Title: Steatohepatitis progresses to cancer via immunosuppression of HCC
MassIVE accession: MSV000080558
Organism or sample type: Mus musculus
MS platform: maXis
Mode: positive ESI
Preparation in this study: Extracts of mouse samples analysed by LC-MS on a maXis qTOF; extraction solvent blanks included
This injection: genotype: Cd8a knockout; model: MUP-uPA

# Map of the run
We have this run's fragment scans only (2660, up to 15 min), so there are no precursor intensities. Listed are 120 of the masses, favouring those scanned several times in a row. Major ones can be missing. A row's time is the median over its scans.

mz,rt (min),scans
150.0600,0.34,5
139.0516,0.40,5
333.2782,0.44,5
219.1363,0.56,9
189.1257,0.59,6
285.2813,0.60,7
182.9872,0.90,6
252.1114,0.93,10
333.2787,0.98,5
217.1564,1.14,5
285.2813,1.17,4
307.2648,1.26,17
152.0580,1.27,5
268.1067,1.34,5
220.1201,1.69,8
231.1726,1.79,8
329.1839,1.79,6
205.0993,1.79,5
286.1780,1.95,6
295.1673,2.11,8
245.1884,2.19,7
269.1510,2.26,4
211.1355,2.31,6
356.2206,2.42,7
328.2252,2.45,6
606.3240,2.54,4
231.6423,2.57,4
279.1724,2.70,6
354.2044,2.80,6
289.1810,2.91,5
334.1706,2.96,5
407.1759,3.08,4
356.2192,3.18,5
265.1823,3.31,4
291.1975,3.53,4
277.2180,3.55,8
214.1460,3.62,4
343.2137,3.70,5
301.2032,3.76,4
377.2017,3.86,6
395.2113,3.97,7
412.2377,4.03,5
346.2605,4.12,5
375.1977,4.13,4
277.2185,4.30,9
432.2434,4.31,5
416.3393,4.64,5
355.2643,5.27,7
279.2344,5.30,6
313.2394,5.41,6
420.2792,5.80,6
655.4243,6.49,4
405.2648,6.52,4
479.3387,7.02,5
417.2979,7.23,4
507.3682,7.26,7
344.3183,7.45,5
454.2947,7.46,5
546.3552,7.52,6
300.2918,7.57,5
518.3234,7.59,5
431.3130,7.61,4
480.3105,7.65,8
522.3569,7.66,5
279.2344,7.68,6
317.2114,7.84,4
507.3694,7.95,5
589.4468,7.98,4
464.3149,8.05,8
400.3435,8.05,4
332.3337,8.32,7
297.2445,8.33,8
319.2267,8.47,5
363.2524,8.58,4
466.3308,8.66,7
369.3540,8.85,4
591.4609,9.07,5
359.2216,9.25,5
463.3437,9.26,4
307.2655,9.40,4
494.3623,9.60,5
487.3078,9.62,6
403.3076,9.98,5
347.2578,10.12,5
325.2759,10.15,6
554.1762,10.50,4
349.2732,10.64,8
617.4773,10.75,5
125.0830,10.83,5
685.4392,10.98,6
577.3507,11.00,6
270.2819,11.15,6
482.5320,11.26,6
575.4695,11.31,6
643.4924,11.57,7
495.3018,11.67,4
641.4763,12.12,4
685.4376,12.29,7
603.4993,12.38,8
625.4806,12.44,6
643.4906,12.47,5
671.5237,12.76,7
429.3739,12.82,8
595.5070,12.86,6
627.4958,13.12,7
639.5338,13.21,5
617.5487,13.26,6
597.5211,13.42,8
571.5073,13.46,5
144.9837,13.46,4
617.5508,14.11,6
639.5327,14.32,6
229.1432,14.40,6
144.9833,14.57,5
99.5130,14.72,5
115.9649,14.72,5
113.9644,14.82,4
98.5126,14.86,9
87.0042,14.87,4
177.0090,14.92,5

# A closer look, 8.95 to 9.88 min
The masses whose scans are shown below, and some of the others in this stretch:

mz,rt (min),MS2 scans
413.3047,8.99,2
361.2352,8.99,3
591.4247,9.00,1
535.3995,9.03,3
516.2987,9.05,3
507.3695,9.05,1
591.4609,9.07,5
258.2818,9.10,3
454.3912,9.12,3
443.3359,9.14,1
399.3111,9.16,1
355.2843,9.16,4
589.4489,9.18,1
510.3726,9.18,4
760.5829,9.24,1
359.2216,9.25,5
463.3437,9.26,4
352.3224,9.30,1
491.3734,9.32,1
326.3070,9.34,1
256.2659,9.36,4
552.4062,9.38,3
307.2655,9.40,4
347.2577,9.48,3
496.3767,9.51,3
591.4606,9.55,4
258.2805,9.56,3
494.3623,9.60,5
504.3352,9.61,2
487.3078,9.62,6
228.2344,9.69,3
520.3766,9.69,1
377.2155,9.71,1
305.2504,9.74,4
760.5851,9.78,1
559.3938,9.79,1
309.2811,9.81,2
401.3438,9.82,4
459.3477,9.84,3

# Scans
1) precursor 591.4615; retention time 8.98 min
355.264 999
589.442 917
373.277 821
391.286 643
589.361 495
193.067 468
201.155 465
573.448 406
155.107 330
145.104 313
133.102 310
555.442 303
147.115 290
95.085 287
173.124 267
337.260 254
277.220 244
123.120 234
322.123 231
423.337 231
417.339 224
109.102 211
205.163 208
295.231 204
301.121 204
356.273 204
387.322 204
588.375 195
Ion formula probably C36H63O6+.

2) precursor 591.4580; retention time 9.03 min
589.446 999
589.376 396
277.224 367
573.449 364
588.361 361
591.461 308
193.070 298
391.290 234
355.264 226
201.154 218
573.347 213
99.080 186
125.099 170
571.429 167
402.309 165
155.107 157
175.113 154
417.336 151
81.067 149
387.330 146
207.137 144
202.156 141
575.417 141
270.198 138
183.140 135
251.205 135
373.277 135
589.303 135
Ion formula probably C36H63O6+. A better scan would help confirm this.

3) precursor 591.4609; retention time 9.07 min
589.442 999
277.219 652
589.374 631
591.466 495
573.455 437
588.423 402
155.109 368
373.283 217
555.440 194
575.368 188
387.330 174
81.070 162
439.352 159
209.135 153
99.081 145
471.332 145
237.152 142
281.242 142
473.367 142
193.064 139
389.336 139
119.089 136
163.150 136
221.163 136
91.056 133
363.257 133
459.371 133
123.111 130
Ion formula probably C36H63O6+.

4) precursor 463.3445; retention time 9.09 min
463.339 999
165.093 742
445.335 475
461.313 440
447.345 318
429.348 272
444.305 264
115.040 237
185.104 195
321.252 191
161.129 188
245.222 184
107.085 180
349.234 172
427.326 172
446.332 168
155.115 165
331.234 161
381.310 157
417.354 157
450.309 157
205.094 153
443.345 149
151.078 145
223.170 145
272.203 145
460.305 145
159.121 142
Ion formula probably C28H47O5+. A better scan would help confirm this. Some main peaks are unassigned, so the spectrum may be mixed.

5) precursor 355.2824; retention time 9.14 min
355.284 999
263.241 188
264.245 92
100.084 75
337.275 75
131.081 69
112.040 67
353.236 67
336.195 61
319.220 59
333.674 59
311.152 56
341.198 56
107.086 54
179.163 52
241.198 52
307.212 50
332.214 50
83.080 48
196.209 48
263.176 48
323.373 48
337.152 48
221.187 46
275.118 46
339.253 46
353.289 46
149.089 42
Ion formula C21H39O4+; adduct and structure open. A better scan would help confirm this.

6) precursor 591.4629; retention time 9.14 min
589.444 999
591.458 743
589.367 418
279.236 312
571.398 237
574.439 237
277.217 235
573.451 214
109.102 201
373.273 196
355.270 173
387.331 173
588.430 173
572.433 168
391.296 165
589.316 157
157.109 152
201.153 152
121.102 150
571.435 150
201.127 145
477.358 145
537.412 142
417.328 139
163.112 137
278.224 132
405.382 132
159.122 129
Ion formula probably C36H63O6+. A better scan would help confirm this.

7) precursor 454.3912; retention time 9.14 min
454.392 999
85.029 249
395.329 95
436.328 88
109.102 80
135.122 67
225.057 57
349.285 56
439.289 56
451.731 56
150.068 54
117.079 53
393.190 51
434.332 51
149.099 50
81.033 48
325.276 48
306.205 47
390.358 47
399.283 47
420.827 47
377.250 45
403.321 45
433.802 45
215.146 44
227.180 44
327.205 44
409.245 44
Ion formula C27H52NO4+; adduct and structure open. A better scan would help confirm this.

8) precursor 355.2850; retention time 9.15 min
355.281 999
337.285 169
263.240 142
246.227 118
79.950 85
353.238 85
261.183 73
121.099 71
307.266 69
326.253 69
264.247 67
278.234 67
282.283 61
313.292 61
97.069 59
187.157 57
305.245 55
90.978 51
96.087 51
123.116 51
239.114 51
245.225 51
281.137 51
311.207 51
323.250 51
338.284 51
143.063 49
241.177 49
Ion formula C21H39O4+; adduct and structure open. A better scan would help confirm this.

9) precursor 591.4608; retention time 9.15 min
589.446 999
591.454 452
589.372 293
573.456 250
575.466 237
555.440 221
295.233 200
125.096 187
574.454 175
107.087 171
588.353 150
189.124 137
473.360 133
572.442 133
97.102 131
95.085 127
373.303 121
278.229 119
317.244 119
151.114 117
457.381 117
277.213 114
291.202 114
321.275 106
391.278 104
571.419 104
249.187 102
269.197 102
Ion formula probably C36H63O6+.

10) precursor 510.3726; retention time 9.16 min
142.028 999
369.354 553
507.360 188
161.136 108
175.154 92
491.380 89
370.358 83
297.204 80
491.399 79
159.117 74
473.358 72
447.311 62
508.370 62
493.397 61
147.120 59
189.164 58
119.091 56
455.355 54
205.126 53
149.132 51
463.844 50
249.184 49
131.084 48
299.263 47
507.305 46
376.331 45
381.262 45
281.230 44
[M+H]+ of C29H52NO4P; a weak lead is CC(C)CCCC(C)C1CCC2C3CC=C4CC(OP(=O)(O)OCCN)CCC4(C)C3CCC12C or something close to it. (p = 0.58).
Assigned peaks:
131.084 C10H11+
149.132 C11H17+
159.117 C12H15+
189.164 C14H21+
369.354 C27H45+
Ranked candidates for C29H52NO4P [M+H]+:
0.43 CC(C)CCCC(C)C1CCC2C3CC=C4CC(OP(=O)(O)OCCN)CCC4(C)C3CCC12C
0.57 something else

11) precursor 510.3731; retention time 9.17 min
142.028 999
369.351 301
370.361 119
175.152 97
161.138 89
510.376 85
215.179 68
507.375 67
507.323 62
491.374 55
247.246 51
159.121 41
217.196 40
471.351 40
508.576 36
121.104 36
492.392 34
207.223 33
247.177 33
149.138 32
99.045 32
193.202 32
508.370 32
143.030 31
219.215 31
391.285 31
[M+H]+ of C29H52NO4P; probably CC(C)CCCC(C)C1CCC2C3CC=C4CC(OP(=O)(O)OCCN)CCC4(C)C3CCC12C or a near isomer. (p = 0.75). Likely class: Steroids and steroid derivatives.
Assigned peaks:
215.179 C16H23+
217.196 C16H25+
369.351 C27H45+
Ranked candidates:
0.43 CC(C)CCCC(C)C1CCC2C3CC=C4CC(OP(=O)(O)OCCN)CCC4(C)C3CCC12C as [M+H]+
0.03 CC(C)CCCC(C)C1CCC2C3CC=C4CC(OP5(=O)OCCO5)CCC4(C)C3CCC12C as [M+NH4]+
0.54 something else

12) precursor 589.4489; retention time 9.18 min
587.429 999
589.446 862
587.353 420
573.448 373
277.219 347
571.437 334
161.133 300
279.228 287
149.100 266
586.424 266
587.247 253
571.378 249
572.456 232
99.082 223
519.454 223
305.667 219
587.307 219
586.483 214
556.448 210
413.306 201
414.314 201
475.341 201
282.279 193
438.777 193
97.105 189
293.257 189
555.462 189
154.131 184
Neutral losses: H2O to 571.437, H2S to 555.462. Small ions: 161.133 C12H17+.

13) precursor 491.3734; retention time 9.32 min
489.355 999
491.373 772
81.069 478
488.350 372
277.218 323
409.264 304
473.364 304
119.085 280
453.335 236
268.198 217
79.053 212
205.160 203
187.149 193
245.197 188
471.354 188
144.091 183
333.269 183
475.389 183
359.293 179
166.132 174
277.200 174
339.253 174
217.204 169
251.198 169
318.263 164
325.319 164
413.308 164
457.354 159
Ion formula probably C30H51O5+.

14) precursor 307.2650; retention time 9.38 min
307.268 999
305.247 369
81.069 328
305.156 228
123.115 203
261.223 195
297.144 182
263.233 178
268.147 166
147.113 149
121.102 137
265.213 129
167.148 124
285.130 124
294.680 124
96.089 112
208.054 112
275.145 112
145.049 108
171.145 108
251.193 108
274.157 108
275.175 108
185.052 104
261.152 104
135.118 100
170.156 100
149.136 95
Neutral losses: C2H6O to 261.223. Small ions: 135.118 C10H15+, 121.102 C9H13+.

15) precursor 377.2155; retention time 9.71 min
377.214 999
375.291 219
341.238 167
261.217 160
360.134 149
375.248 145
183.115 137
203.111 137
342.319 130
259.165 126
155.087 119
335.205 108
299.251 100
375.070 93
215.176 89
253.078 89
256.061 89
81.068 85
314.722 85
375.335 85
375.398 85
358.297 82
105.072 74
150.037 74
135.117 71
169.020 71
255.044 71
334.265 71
Neutral losses: HCl to 341.238, C2H2O to 335.205.

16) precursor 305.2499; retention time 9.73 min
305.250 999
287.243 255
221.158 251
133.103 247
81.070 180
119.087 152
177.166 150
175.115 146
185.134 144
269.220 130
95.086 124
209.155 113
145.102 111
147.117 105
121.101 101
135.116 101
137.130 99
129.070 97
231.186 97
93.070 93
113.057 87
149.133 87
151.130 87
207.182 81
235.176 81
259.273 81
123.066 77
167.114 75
Ion formula probably C20H33O2+.

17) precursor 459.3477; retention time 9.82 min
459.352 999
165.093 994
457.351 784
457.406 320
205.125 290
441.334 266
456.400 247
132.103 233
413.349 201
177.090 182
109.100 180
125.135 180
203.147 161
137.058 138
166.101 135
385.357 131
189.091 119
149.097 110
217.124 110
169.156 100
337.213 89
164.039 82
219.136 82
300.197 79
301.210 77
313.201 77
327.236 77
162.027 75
Neutral losses: H2O to 441.334.

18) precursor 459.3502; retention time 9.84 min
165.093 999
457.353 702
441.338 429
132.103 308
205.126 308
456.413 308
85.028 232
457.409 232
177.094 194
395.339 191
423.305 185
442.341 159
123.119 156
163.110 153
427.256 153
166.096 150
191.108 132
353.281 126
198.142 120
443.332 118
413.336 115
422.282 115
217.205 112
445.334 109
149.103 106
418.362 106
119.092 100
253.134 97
Ion formula C29H47O4+; adduct and structure open. A better scan would help confirm this. Some main peaks are unassigned, so the spectrum may be mixed.

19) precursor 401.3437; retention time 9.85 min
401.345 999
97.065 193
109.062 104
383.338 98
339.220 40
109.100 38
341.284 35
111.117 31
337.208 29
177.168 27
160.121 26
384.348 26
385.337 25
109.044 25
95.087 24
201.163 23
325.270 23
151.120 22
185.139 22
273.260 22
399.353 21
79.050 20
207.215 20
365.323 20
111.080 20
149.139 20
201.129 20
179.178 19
Ion formula probably C27H45O2+.

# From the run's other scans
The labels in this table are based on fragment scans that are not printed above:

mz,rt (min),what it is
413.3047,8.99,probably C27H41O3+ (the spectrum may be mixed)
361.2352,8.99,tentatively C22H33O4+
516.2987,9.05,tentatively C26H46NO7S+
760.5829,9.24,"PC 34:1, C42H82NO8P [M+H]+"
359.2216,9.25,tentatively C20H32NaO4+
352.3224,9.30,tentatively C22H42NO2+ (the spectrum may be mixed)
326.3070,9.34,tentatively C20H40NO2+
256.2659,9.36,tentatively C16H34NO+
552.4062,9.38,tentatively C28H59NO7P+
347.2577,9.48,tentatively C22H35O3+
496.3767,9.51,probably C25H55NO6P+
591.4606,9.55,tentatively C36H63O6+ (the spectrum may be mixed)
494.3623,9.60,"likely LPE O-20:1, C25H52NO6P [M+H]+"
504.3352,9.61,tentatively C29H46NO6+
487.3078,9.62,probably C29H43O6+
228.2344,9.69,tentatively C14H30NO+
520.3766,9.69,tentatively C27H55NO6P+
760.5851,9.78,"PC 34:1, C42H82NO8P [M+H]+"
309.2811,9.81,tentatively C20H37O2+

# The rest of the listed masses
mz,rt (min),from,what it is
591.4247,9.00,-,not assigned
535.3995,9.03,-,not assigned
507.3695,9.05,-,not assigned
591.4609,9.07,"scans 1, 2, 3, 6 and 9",tentatively C36H63O6+
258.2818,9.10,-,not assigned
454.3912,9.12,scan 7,probably C27H52NO4+
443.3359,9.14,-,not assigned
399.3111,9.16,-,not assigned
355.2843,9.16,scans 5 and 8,probably C21H39O4+
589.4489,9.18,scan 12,not assigned
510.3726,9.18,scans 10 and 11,"likely CC(C)CCCC(C)C1CCC2C3CC=C4CC(OP(=O)(O)OCCN)CCC4(C)C3CCC12C or an isomer, C29H52NO4P [M+H]+"
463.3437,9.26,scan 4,tentatively C28H47O5+ (the spectrum may be mixed)
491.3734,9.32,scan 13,tentatively C30H51O5+
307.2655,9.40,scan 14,not assigned
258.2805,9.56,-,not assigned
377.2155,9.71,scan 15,not assigned
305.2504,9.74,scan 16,tentatively C20H33O2+
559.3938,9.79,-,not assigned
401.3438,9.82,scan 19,tentatively C27H45O2+
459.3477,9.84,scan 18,probably C29H47O4+ (the spectrum may be mixed)